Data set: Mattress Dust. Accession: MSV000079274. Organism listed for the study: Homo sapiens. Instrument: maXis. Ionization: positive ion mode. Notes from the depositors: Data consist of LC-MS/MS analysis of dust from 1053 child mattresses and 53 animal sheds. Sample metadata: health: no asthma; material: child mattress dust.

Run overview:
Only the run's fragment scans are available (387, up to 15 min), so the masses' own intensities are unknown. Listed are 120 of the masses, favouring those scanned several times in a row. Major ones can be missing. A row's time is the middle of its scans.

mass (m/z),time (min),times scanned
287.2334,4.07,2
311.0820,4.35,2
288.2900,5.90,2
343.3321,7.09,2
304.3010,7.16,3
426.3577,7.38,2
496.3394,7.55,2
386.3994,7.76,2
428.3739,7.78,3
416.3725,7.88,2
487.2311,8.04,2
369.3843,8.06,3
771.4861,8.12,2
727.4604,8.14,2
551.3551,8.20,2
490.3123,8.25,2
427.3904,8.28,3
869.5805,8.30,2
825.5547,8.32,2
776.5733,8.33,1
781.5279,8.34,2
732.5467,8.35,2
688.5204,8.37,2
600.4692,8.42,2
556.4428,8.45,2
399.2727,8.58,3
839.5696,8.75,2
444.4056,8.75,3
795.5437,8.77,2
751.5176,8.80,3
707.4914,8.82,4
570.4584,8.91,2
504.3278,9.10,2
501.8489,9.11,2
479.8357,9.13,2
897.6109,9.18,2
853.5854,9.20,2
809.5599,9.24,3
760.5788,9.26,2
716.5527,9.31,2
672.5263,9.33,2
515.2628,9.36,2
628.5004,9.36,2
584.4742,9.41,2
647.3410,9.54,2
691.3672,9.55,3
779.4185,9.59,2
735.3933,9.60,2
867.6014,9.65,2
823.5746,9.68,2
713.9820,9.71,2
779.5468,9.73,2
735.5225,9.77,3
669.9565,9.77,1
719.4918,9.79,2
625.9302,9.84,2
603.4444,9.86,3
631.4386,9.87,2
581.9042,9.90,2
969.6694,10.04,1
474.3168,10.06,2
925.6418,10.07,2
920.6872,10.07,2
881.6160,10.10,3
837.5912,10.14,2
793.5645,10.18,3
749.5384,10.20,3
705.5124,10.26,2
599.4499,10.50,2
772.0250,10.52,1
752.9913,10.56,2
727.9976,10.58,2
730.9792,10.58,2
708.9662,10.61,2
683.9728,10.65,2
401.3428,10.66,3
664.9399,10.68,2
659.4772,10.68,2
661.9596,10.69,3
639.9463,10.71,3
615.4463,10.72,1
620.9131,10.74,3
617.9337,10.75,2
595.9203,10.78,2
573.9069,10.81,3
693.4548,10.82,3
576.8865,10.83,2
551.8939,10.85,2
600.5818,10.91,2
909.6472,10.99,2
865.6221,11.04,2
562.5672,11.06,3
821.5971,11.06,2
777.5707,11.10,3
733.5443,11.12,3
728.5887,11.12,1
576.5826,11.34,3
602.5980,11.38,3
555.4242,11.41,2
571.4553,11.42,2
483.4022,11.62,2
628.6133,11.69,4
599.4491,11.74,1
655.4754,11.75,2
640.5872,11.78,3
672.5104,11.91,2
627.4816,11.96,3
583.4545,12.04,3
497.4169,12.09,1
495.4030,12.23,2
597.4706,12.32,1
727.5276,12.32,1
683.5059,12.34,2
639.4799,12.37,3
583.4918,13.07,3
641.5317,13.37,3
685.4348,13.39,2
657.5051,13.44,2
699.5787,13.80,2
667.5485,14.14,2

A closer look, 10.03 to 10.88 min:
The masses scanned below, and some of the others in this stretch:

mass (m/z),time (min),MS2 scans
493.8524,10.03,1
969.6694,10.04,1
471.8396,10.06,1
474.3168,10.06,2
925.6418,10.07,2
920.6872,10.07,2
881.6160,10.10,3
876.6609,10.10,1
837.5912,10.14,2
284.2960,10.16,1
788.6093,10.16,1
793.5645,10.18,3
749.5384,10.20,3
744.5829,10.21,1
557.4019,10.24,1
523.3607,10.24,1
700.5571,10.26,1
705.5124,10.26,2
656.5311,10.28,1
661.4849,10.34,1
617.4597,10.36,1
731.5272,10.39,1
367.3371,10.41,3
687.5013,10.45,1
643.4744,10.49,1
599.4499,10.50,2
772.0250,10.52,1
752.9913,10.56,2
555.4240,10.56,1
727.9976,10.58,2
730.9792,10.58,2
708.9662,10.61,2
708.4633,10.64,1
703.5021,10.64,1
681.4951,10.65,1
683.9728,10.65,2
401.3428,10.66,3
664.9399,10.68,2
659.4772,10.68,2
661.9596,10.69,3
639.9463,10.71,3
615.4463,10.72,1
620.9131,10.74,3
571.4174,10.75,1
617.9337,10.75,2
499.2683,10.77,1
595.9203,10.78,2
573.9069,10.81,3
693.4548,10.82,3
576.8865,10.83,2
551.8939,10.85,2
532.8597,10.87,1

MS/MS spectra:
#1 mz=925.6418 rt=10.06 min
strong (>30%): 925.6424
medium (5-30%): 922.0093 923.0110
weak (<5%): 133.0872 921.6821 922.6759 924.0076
Ion formula probably C46H94NaO16+. This ion alone may not settle the call.

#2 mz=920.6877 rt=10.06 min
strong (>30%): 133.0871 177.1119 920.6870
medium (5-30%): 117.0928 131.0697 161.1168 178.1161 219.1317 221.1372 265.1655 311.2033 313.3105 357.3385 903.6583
Tentatively CCCCCCCCCCCCCCCCOCCOCCOCCOCCOCCOCCOCCOCCOCCOCCOCCOCCOCCOCCOCCO or a related isomer (C46H94O16, [M+NH4]+). Confidence 0.51. Class: Organooxygen compounds.
Candidates for C46H94O16 [M+NH4]+, with the chance of each:
- 0.17 CCCCCCCCCCCCCCCCOCCOCCOCCOCCOCCOCCOCCOCCOCCOCCOCCOCCOCCOCCOCCO
- 0.83 none of these

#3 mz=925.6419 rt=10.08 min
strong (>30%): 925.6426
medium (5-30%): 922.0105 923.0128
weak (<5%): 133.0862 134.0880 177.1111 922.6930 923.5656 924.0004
Appears at about the same time as scan 2, and together they fit one molecule, C46H94O16, as [M+NH4]+ there and [M+Na]+ here. That would make the ion C46H94NaO16+.

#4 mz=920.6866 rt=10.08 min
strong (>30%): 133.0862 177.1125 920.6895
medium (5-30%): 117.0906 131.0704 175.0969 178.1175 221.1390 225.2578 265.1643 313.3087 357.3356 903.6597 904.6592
Likely formula C46H94O16 ([M+NH4]+, ion C46H98NO16+). Confidence 0.83.
Candidates for C46H94O16 [M+NH4]+, with the chance of each:
- 0.22 CCCCCCCCCCCCCCCCOCCOCCOCCOCCOCCOCCOCCOCCOCCOCCOCCOCCOCCOCCOCCO
- 0.78 none of these

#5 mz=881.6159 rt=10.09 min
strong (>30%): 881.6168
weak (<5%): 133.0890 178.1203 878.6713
Ion formula C44H90NaO15+; adduct and structure open. This ion alone may not settle the call.

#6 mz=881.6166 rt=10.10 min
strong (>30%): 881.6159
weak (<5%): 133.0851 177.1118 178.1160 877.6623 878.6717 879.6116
Ion formula C44H90NaO15+; adduct and structure open. This ion alone may not settle the call.

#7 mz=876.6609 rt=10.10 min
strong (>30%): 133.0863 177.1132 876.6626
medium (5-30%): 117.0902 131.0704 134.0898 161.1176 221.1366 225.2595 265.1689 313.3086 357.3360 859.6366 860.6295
Tentatively CCCCCCCCCCCCCCCCOCCOCCOCCOCCOCCOCCOCCOCCOCCOCCOCCOCCOCCOCCO or a related isomer (C44H90O15, [M+NH4]+). Confidence 0.51.
Candidates for C44H90O15 [M+NH4]+, with the chance of each:
- 0.33 CCCCCCCCCCCCCCCCOCCOCCOCCOCCOCCOCCOCCOCCOCCOCCOCCOCCOCCOCCO
- 0.67 none of these

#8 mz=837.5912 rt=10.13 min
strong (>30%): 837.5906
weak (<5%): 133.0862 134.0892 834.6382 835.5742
Ion formula probably C42H86NaO14+. This ion alone may not settle the call.

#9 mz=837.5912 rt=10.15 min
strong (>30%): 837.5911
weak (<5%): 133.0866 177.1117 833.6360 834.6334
Likely formula C42H86O14 ([M+Na]+, ion C42H86NaO14+). This ion alone may not settle the call. Confidence 0.76.

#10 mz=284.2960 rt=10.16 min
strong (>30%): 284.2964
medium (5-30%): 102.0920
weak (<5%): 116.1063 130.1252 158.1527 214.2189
[M+H]+ of C18H37NO; probably amylamine-C13:0, CCCCCCCCCCCCC(=O)NCCCCC or a near isomer. Confidence 0.75.
Candidates for C18H37NO [M+H]+, with the chance of each:
- 0.37 amylamine-C13:0, CCCCCCCCCCCCC(=O)NCCCCC
- 0.23 N-tridecylpentanamide, CCCCCCCCCCCCCNC(=O)CCCC
- 0.06 N-ethylpalmitamide, CCCCCCCCCCCCCCCC(=O)NCC
- 0.04 7-methyl-N-nonyloctanamide, CCCCCCCCCNC(=O)CCCCCC(C)C
- 0.30 none of these

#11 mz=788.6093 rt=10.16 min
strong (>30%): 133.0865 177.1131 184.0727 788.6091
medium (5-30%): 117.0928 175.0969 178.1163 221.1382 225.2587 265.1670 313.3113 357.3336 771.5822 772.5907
Mass differences fit NH3 to 771.5822. Low-mass fragments fit 117.0928 C6H13O2+.

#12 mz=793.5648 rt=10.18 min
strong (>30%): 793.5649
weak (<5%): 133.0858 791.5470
Ion formula C40H82NaO13+; adduct and structure open. This ion alone may not settle the call.

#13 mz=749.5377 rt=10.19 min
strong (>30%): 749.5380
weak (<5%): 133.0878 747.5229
Ion formula C38H78NaO12+; adduct and structure open. This ion alone may not settle the call.

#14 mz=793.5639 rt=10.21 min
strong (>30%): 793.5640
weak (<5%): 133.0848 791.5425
Tentatively CCCCCCCCCCCCCCCCOCCOCCOCCOCCOCCOCCOCCOCCOCCOCCOCCOCCO or a related isomer (C40H82O13, [M+Na]+). This ion alone may not settle the call. Confidence 0.50.

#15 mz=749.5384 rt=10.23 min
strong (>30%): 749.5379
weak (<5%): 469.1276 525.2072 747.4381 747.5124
Ion formula C38H78NaO12+; adduct and structure open. This ion alone may not settle the call.

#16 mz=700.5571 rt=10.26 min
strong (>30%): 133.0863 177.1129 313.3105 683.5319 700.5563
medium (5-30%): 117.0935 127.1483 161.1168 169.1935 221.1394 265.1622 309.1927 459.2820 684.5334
Tentatively CCCCCCCCCCCCCCCCOCCOCCOCCOCCOCCOCCOCCOCCOCCOCCO or a related isomer (C36H74O11, [M+NH4]+). A better scan would help confirm this. Confidence 0.51.
Candidates for C36H74O11 [M+NH4]+, with the chance of each:
- 0.35 CCCCCCCCCCCCCCCCOCCOCCOCCOCCOCCOCCOCCOCCOCCOCCO
- 0.65 none of these

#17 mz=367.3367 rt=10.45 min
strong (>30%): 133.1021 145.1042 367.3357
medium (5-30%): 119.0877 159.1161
Ion formula probably C27H43+. Much of the strong signal is not assigned to this ion.

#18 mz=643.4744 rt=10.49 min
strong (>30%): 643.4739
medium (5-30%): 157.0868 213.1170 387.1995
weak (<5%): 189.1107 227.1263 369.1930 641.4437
Ion formula probably C34H68NaO9+. This ion alone may not settle the call. Confidence 0.62.

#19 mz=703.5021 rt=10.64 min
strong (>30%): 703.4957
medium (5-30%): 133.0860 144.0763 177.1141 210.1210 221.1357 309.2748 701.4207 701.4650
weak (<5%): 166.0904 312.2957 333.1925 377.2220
Ion formula probably C36H72NaO11+. This ion alone may not settle the call. Confidence 0.72.

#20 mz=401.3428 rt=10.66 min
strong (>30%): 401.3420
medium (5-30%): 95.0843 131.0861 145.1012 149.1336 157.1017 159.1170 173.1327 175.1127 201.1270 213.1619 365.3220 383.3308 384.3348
Likely formula C27H44O2 ([M+H]+, ion C27H45O2+). Confidence 0.91. Class: Steroids and steroid derivatives. A better scan would help confirm this.
Candidates for C27H44O2 [M+H]+, with the chance of each:
- 0.47 7-Oxocholesterol, CC(C)CCCC(C)C1CCC2C3C(=O)C=C4CC(O)CCC4(C)C3CCC12C
- 0.06 CC(C)CCCC(C)C1CCC2C3=C(C(=O)CC21C)C1(C)CC(O)CCC1CC3
- 0.05 CC1=C(C=CC2=CCCC3(C)C2CCC3C(C)CCCC(C)C)CC(O)CC1O
- 0.05 CC(C)CCCC(C)C1CCC2C3C(=O)C=C4CCCC(O)C4(C)C3CCC12C
- 0.04 CC(C)CCCC(C)C1CCC2C3=C(C(=O)CC21C)C1(C)CCC(O)CC1CC3
- 0.33 none of these

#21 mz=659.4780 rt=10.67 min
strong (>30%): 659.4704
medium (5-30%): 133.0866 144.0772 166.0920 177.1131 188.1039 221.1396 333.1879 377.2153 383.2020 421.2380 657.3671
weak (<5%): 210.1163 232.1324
Ion formula probably C34H68NaO10+. A better scan would help confirm this. Confidence 0.62.
Candidates for C34H68O10 [M+Na]+, with the chance of each:
- 0.36 CCCCCCCCCCCCCCCCCC(=O)OCCOCCOCCOCCOCCOCCOCCOCCO
- 0.64 none of these

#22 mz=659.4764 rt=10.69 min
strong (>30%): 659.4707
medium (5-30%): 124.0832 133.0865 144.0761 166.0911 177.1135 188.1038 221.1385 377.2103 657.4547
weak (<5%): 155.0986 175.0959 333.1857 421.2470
Ion formula probably C34H68NaO10+. A better scan would help confirm this. Confidence 0.59.
Candidates for C34H68O10 [M+Na]+, with the chance of each:
- 0.36 CCCCCCCCCCCCCCCCCC(=O)OCCOCCOCCOCCOCCOCCOCCOCCO
- 0.64 none of these

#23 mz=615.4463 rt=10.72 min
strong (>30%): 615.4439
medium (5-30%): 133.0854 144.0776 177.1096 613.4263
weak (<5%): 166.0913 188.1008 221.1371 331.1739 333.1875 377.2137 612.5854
Ion formula C32H64NaO9+; adduct and structure open. Confidence 0.92. Class: Fatty Acyls. This ion alone may not settle the call.

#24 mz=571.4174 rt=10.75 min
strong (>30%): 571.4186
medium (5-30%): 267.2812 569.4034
Ion formula C30H60NaO8+; adduct and structure open. This ion alone may not settle the call.

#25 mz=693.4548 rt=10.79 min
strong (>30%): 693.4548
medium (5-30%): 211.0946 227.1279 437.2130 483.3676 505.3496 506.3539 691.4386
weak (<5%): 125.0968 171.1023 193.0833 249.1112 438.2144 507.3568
Ion formula probably C37H66NaO10+.

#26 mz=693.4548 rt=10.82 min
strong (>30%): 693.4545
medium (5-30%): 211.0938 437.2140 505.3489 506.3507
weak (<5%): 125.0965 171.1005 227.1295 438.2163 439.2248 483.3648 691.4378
Ion formula probably C37H66NaO10+.

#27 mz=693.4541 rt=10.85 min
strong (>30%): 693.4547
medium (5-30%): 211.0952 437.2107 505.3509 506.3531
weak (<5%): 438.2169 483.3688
Ion formula probably C37H66NaO10+.

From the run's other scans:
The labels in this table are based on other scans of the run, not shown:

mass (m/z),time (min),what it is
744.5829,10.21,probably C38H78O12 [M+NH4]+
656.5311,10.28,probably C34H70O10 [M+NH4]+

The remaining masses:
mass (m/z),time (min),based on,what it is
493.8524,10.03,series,"likely an ethoxylated polymer, one of a series with steps of C2H4O"
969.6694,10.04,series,"likely an ethoxylated polymer, one of a series with steps of C2H4O"
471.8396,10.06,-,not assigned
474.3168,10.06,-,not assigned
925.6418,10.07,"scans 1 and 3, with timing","probably [M+Na]+ of the molecule that gives 920.6872 (C46H94O16), usually a lab contaminant"
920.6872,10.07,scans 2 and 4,"tentatively CCCCCCCCCCCCCCCCOCCOCCOCCOCCOCCOCCOCCOCCOCCOCCOCCOCCOCCOCCOCCO or an isomer, C46H94O16 [M+NH4]+, usually a lab contaminant"
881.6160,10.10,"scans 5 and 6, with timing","probably [M+Na]+ of the molecule that gives 876.6609 (C44H90O15), usually a lab contaminant"
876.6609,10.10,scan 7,"tentatively CCCCCCCCCCCCCCCCOCCOCCOCCOCCOCCOCCOCCOCCOCCOCCOCCOCCOCCOCCO or an isomer, C44H90O15 [M+NH4]+, usually a lab contaminant"
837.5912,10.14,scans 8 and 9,"probably C42H86O14 [M+Na]+, in a PEG-type series, so probably a contaminant"
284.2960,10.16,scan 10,"likely amylamine-C13:0 or an isomer, C18H37NO [M+H]+"
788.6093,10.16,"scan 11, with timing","probably [M+NH4]+ of the molecule that gives 793.5645 (C40H82O13), usually a lab contaminant"
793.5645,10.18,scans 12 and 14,"tentatively CCCCCCCCCCCCCCCCOCCOCCOCCOCCOCCOCCOCCOCCOCCOCCOCCOCCO or an isomer, C40H82O13 [M+Na]+, usually a lab contaminant"
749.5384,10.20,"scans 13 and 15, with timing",probably [M+Na]+ of the molecule that gives 744.5829 (C38H78O12)
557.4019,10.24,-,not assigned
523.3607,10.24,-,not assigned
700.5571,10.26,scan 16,"tentatively CCCCCCCCCCCCCCCCOCCOCCOCCOCCOCCOCCOCCOCCOCCOCCO or an isomer, C36H74O11 [M+NH4]+, usually a lab contaminant"
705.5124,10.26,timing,"probably [M+Na]+ of the molecule that gives 700.5571 (C36H74O11), usually a lab contaminant"
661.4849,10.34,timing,probably [M+Na]+ of the molecule that gives 656.5311 (C34H70O10)
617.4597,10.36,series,"likely an ethoxylated polymer, one of a series with steps of C2H4O"
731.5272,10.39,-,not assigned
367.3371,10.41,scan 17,tentatively C27H43+ (the spectrum may be mixed)
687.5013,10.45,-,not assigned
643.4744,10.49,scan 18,tentatively C34H68NaO9+
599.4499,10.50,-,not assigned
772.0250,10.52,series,"likely an ethoxylated polymer, one of a series with steps of C2H4O"
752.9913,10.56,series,"likely an ethoxylated polymer, one of a series with steps of C2H4O"
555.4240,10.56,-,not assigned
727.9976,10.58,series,"likely an ethoxylated polymer, one of a series with steps of C2H4O"
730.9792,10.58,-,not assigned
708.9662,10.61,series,"likely an ethoxylated polymer, one of a series with steps of C2H4O"
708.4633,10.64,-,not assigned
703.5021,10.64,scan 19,"tentatively C36H72NaO11+, in a PEG-type series, so probably a contaminant"
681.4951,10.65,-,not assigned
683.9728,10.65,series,"likely an ethoxylated polymer, one of a series with steps of C2H4O"
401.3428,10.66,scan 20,probably C27H44O2 [M+H]+
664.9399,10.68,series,"likely an ethoxylated polymer, one of a series with steps of C2H4O"
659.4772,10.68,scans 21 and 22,"tentatively C34H68NaO10+, in a PEG-type series, so probably a contaminant"
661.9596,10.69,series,"likely an ethoxylated polymer, one of a series with steps of C2H4O"
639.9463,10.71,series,"likely an ethoxylated polymer, one of a series with steps of C2H4O"
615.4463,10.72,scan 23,"probably C32H64NaO9+, in a PEG-type series, so probably a contaminant"
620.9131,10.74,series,"likely an ethoxylated polymer, one of a series with steps of C2H4O"
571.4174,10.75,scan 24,"probably C30H60NaO8+, in a PEG-type series, so probably a contaminant"
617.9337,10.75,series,"likely an ethoxylated polymer, one of a series with steps of C2H4O"
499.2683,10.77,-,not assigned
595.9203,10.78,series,"likely an ethoxylated polymer, one of a series with steps of C2H4O"
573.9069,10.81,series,"likely an ethoxylated polymer, one of a series with steps of C2H4O"
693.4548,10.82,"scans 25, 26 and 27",tentatively C37H66NaO10+
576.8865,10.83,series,"likely an ethoxylated polymer, one of a series with steps of C2H4O"
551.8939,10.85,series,"likely an ethoxylated polymer, one of a series with steps of C2H4O"
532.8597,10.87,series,"likely an ethoxylated polymer, one of a series with steps of C2H4O"

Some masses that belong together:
- At 10.07 min, 2 masses probably come from one molecule, tentatively CCCCCCCCCCCCCCCCOCCOCCOCCOCCOCCOCCOCCOCCOCCOCCOCCOCCOCCOCCOCCO or an isomer (C46H94O16), usually a lab contaminant: 920.6872 [M+NH4]+ and 925.6418 [M+Na]+.
- At 10.10 min, 2 masses probably come from one molecule, tentatively CCCCCCCCCCCCCCCCOCCOCCOCCOCCOCCOCCOCCOCCOCCOCCOCCOCCOCCOCCO or an isomer (C44H90O15), usually a lab contaminant: 876.6609 [M+NH4]+ and 881.6160 [M+Na]+.
- At 10.18 min, 2 masses probably come from one molecule, tentatively CCCCCCCCCCCCCCCCOCCOCCOCCOCCOCCOCCOCCOCCOCCOCCOCCOCCO or an isomer (C40H82O13), usually a lab contaminant: 793.5645 [M+Na]+ and 788.6093 [M+NH4]+.
- At 10.21 min, 2 masses probably come from one molecule, C38H78O12: 744.5829 [M+NH4]+ and 749.5384 [M+Na]+.
- At 10.26 min, 2 masses probably come from one molecule, tentatively CCCCCCCCCCCCCCCCOCCOCCOCCOCCOCCOCCOCCOCCOCCOCCO or an isomer (C36H74O11), usually a lab contaminant: 700.5571 [M+NH4]+ and 705.5124 [M+Na]+.
- At 10.28 min, 2 masses probably come from one molecule, C34H70O10: 656.5311 [M+NH4]+ and 661.4849 [M+Na]+.